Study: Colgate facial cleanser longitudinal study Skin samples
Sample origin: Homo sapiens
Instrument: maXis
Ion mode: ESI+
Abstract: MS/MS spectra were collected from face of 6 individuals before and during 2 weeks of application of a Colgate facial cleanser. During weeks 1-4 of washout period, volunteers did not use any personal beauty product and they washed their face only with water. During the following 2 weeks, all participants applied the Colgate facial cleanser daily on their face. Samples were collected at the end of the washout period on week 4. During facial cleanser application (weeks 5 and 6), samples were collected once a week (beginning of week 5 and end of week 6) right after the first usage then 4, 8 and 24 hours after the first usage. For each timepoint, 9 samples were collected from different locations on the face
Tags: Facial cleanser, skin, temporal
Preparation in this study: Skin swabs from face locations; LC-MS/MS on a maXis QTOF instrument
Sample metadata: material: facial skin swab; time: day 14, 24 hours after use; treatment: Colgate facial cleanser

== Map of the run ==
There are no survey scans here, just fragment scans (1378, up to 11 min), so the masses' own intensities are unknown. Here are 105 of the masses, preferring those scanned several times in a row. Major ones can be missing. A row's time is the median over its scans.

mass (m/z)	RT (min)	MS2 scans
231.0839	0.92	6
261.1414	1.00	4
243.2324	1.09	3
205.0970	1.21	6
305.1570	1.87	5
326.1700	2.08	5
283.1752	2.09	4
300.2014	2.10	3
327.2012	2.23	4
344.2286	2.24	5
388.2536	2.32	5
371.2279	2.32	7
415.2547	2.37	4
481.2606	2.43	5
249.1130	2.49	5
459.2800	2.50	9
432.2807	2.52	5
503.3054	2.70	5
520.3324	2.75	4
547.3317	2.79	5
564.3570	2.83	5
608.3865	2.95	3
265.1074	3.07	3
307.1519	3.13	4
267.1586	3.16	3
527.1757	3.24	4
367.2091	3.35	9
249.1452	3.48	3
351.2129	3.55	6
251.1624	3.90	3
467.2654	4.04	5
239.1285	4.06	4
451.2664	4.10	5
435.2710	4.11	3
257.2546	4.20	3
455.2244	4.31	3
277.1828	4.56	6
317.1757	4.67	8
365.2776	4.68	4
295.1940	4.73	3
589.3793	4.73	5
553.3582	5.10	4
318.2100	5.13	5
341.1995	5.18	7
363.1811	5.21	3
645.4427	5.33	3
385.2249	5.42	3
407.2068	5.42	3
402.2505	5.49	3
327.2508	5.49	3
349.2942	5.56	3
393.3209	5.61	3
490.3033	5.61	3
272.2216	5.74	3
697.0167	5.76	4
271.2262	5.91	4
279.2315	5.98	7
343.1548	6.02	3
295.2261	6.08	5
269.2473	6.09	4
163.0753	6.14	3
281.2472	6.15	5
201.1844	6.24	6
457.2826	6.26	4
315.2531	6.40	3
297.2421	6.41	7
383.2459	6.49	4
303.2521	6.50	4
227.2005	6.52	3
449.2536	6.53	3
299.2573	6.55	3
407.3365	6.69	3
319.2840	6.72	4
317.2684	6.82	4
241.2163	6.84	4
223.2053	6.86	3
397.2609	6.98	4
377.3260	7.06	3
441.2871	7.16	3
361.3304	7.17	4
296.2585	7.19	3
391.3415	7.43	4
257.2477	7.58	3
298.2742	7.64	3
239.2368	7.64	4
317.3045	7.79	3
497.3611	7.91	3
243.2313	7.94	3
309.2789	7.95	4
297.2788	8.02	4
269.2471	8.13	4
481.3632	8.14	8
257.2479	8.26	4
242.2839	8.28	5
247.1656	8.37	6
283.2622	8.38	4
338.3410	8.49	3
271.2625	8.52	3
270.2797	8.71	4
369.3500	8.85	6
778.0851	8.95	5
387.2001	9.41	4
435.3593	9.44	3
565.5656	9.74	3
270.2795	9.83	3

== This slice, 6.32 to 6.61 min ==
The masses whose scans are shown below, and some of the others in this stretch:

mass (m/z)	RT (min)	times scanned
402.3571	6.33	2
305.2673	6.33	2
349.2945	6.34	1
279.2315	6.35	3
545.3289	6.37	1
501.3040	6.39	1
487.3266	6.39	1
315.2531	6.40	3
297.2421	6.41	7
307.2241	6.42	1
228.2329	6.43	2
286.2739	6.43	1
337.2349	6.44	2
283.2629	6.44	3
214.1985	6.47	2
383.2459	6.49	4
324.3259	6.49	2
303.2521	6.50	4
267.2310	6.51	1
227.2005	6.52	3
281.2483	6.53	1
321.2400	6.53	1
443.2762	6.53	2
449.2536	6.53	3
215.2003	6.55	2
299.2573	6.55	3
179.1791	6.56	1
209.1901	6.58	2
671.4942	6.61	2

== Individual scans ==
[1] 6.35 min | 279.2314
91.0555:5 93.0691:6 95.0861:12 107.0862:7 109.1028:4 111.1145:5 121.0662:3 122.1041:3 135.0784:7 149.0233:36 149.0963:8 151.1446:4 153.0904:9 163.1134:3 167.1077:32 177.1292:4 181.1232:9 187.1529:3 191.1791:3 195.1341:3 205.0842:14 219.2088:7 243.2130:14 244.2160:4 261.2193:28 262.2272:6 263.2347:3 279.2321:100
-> The ion is C18H31O2+. Estimated probability 1.00. Class: Fatty Acyls.
Annotated peaks: 279.2321 C18H31O2+ (precursor); 261.2193 C18H29O+ (loss of H2O); 219.2088 C16H27+ (loss of C2H4O2); 191.1791 C14H23+ (loss of C4H8O2); 181.1232 C11H17O2+ (loss of C7H14); 167.1077 C10H15O2+ (loss of C8H16); 153.0904 C9H13O2+ (loss of C9H18); 149.0963 C10H13O+ (loss of C8H18O); 107.0862 C8H11+ (loss of C10H20O2); 95.0861 C7H11+ (loss of C11H20O2); 93.0691 C7H9+ (loss of C11H22O2)

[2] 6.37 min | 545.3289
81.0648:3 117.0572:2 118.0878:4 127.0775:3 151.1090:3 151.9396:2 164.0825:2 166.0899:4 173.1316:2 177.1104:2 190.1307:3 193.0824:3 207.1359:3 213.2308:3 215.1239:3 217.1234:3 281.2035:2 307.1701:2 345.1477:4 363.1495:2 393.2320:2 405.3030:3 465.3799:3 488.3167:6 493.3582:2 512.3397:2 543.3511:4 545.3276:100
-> The ion is C26H50NaO10+. This scan alone may not settle the call.

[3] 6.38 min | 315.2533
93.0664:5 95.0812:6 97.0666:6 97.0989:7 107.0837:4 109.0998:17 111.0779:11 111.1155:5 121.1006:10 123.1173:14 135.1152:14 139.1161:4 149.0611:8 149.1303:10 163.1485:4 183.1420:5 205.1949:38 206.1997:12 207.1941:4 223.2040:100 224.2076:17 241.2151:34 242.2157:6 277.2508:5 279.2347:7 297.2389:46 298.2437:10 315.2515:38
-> A weak lead: MG 15:1, C18H34O4, [M+H]+. This scan alone may not settle the call. Estimated probability 0.54.
Annotated peaks: 241.2151 C15H29O2+ (loss of C3H6O2); 223.2040 C15H27O+ (loss of C3H8O3); 205.1949 C15H25+; 123.1173 C9H15+ (loss of C9H20O4); 121.1006 C9H13+; 111.1155 C8H15+; 109.0998 C8H13+

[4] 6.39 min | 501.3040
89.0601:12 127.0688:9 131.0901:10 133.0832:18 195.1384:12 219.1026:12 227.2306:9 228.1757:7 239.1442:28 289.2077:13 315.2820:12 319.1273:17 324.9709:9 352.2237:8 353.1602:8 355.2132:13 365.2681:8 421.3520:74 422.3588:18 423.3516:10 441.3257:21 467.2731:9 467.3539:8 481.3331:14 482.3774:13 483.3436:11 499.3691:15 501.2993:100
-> The ion is C24H46NaO9+. This scan alone may not settle the call. Some main peaks are unassigned, so the spectrum may be mixed.

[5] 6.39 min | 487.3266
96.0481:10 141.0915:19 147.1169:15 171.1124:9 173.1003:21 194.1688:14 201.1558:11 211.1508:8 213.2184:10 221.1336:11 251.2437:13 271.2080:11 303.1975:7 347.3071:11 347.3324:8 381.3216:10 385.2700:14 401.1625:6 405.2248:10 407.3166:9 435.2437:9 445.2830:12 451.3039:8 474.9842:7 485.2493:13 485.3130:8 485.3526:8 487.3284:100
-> Precursor loses 2 H2O to 451.3039. By mass alone: 147.1169 C11H15+, 141.0915 C8H13O2+.

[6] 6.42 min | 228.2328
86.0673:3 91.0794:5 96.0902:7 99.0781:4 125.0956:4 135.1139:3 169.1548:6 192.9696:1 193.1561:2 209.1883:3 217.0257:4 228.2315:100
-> Ion formula probably C14H30NO+. This scan alone may not settle the call.

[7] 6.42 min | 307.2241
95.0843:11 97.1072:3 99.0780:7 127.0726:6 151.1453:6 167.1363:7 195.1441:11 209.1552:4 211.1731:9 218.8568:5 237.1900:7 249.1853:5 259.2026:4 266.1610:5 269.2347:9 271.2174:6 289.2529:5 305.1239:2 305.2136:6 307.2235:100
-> Ion formula probably C19H31O3+. This scan alone may not settle the call.

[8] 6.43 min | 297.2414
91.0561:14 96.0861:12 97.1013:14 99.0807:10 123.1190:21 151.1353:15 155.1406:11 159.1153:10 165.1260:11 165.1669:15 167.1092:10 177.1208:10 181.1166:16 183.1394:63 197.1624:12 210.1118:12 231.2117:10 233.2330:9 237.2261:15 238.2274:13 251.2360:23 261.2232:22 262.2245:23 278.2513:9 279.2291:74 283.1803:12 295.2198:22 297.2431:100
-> The ion is C18H33O3+.

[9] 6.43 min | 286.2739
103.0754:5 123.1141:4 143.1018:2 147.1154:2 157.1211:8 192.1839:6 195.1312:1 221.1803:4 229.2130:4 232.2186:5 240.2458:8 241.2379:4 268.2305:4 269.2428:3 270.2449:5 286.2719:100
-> Ion formula probably C17H36NO2+.

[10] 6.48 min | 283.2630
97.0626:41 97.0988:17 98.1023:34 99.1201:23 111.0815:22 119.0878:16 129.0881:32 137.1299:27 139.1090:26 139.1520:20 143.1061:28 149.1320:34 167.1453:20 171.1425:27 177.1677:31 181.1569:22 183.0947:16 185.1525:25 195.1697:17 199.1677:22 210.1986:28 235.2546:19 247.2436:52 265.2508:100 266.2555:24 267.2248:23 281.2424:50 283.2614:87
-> The ion is C18H35O2+. Some main peaks are unassigned, so the spectrum may be mixed.

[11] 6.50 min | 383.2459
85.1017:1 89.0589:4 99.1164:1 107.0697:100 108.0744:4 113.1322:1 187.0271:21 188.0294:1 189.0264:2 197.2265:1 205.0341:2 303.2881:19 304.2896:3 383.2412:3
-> [M+H]+ of C18H38O6S; probably 2-(2-tetradecoxyethoxy)ethyl hydrogen sulfate, CCCCCCCCCCCCCCOCCOCCOS(=O)(=O)O or a near isomer. Estimated probability 0.75. Class: Organic sulfuric acids and derivatives.
Annotated peaks: 383.2412 C18H39O6S+ (precursor); 303.2881 C18H39O3+ (loss of SO3); 187.0271 C4H11O6S+ (loss of C14H28); 107.0697 C4H11O3+

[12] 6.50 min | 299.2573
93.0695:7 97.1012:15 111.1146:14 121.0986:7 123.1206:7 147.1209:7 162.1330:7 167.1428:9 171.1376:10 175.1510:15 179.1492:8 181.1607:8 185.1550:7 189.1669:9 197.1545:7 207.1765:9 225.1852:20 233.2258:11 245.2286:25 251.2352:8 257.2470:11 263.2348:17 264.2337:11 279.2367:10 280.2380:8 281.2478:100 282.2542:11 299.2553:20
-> The ion is C18H35O3+. Estimated probability 0.99. Class: Fatty Acyls.
Annotated peaks: 299.2553 C18H35O3+ (precursor); 281.2478 C18H33O2+ (loss of H2O); 263.2348 C18H31O+ (loss of 2 H2O); 257.2470 C16H33O2+ (loss of C2H2O); 251.2352 C17H31O+ (loss of CH4O2); 233.2258 C17H29+; 225.1852 C14H25O2+ (loss of C4H10O); 197.1545 C12H21O2+ (loss of C6H14O); 171.1376 C10H19O2+ (loss of C8H16O); 167.1428 C11H19O+ (loss of C7H16O2); 97.1012 C7H13+; 93.0695 C7H9+
Candidates for C18H34O3 [M+H]+, with the chance of each: FA 18:1+1O, CCCCCCCCC1OC1CCCCCCCC(=O)O: 25%; octadeca-1,8-diene-3,10,12-triol, C=CC(O)CCCCC=CC(O)CC(O)CCCCCC: 5%; 10-Oxooctadecanoic acid, CCCCCCCCC(=O)CCCCCCCCC(=O)O: 4%; not listed: 66%

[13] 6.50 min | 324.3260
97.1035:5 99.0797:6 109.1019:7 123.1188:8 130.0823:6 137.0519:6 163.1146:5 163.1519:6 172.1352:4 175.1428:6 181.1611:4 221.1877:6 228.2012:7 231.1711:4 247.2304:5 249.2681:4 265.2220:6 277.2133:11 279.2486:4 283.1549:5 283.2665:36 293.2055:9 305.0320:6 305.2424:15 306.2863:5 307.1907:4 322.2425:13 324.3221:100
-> By mass alone: 109.1019 C8H13+.

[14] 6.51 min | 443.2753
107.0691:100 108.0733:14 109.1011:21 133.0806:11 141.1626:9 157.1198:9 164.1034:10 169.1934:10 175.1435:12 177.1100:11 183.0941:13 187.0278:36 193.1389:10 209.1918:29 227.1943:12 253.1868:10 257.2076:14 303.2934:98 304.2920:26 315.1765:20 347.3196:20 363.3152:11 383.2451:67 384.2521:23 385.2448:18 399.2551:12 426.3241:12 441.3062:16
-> By mass alone: 169.1934 C12H25+, 141.1626 C10H21+, 109.1011 C8H13+, 107.0691 C4H11O3+.

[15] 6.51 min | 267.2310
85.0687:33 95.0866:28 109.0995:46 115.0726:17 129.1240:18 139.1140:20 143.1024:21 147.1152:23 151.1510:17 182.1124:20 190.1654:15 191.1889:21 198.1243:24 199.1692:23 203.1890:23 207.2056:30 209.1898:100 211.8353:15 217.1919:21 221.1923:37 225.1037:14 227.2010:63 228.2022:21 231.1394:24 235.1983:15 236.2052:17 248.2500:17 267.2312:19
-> The ion is C17H31O2+. May be an in-source fragment. Some main peaks are unassigned, so the spectrum may be mixed.

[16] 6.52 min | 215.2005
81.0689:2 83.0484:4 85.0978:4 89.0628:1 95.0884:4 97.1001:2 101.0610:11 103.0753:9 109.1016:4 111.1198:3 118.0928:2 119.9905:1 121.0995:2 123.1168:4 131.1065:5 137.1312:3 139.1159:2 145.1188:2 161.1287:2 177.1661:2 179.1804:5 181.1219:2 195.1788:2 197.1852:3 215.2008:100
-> The ion is C13H27O2+. This scan alone may not settle the call.

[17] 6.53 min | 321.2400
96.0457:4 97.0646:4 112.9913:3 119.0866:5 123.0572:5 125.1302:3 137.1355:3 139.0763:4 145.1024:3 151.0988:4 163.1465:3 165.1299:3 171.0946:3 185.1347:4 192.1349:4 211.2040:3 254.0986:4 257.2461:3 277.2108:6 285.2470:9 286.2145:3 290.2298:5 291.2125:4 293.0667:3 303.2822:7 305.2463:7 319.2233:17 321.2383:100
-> By mass alone: 119.0866 C9H11+.

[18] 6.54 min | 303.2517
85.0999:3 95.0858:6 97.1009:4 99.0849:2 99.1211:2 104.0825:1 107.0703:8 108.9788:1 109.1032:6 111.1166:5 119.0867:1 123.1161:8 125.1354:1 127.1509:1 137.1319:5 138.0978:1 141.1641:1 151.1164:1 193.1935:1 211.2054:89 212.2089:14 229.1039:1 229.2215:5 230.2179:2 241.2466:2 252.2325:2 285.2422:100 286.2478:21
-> MG 14:0, C17H34O4, [M+H]+ (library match).
Annotated peaks: 285.2422 C17H33O3+ (loss of H2O); 211.2054 C14H27O+ (loss of C3H8O3); 193.1935 C14H25+; 137.1319 C10H17+; 123.1161 C9H15+; 111.1166 C8H15+ (loss of C9H20O4); 97.1009 C7H13+; 95.0858 C7H11+; 85.0999 C6H13+

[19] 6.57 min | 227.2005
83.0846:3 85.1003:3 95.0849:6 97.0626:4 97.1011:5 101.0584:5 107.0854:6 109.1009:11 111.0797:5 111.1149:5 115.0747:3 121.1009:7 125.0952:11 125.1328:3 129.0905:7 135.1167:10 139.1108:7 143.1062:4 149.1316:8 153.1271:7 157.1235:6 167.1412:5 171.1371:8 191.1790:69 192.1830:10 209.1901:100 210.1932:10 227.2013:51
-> [M+H]+ of C14H26O2; a weak lead is delta-Tetradecalactone, CCCCCCCCCC1CCCC(=O)O1 or something close to it. Estimated probability 0.51. Class: Lactones.
Annotated peaks: 227.2013 C14H27O2+ (precursor); 209.1901 C14H25O+ (loss of H2O); 191.1790 C14H23+ (loss of 2 H2O); 171.1371 C10H19O2+ (loss of C4H8); 153.1271 C10H17O+ (loss of C4H10O); 149.1316 C11H17+; 139.1108 C9H15O+ (loss of C5H12O); 129.0905 C7H13O2+ (loss of C7H14); 125.0952 C8H13O+ (loss of C6H14O); 121.1009 C9H13+; 111.0797 C7H11O+ (loss of C7H16O); 109.1009 C8H13+ (loss of C6H14O2); 107.0854 C8H11+; 101.0584 C5H9O2+ (loss of C9H18); 97.1011 C7H13+ (loss of C7H14O2); 95.0849 C7H11+ (loss of C7H16O2)
Candidates for C14H26O2 [M+H]+, with the chance of each: delta-Tetradecalactone, CCCCCCCCCC1CCCC(=O)O1: 36%; gamma-Tetradecalactone, CCCCCCCCCCC1CCC(=O)O1: 7%; 8-heptyloxocan-2-one, CCCCCCCC1CCCCCC(=O)O1: 4%; not listed: 53%

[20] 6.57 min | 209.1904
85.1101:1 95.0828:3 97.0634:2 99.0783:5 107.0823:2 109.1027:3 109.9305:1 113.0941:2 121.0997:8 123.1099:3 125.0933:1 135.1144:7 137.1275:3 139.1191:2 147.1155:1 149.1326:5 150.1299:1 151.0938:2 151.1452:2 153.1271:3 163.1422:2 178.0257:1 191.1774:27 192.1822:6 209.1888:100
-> Comes out with scan 19, and the two masses fit one molecule, C14H26O2, as [M+H]+ there and [M+H-H2O]+ here. The ion is then C14H25O+.

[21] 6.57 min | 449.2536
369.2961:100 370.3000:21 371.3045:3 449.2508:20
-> [M+Na]+ of C20H42O7S; probably 2-[2-(2-tetradecoxyethoxy)ethoxy]ethyl hydrogen sulfate, CCCCCCCCCCCCCCOCCOCCOCCOS(=O)(=O)O or a near isomer. Estimated probability 0.79. Class: Organic sulfuric acids and derivatives.
Annotated peaks: 449.2508 C20H42NaO7S+ (precursor); 369.2961 C20H42NaO4+ (loss of SO3)

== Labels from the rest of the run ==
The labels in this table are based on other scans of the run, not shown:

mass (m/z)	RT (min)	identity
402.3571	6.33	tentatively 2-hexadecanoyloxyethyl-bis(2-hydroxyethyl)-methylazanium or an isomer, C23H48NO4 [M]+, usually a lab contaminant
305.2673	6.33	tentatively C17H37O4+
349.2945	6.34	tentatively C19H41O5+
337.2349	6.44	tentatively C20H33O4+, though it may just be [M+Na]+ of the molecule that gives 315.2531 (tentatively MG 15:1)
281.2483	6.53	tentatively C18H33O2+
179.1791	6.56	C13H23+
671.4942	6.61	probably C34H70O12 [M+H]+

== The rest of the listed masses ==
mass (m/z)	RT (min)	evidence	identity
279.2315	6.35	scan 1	C18H31O2+
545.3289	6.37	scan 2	probably C26H50NaO10+
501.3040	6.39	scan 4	probably C24H46NaO9+ (the spectrum may be mixed)
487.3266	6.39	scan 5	no label
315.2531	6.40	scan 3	tentatively MG 15:1, C18H34O4 [M+H]+
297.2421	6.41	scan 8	probably C18H33O3+
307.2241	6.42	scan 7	tentatively C19H31O3+
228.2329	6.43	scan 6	tentatively C14H30NO+
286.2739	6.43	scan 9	tentatively C17H36NO2+
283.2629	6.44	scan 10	probably C18H35O2+ (the spectrum may be mixed)
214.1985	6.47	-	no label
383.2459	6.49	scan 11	likely 2-(2-tetradecoxyethoxy)ethyl hydrogen sulfate or an isomer, C18H38O6S [M+H]+, usually a lab contaminant
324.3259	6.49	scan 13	no label
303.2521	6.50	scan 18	putatively MG 14:0, C17H34O4 [M+H]+
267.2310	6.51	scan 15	probably C17H31O2+ (the spectrum may be mixed)
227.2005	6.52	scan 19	tentatively delta-Tetradecalactone or an isomer, C14H26O2 [M+H]+
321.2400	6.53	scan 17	no label
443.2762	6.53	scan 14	no label
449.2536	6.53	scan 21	likely 2-[2-(2-tetradecoxyethoxy)ethoxy]ethyl hydrogen sulfate or an isomer, C20H42O7S [M+Na]+, usually a lab contaminant
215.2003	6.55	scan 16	probably C13H27O2+
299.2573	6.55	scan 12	C18H35O3+
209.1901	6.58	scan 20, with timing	probably [M+H-H2O]+ of the molecule that gives 227.2005 (tentatively delta-Tetradecalactone or an isomer)

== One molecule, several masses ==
- At 6.52 min, 2 masses probably come from one molecule, tentatively delta-Tetradecalactone or an isomer (C14H26O2): 227.2005 [M+H]+ and 209.1901 [M+H-H2O]+.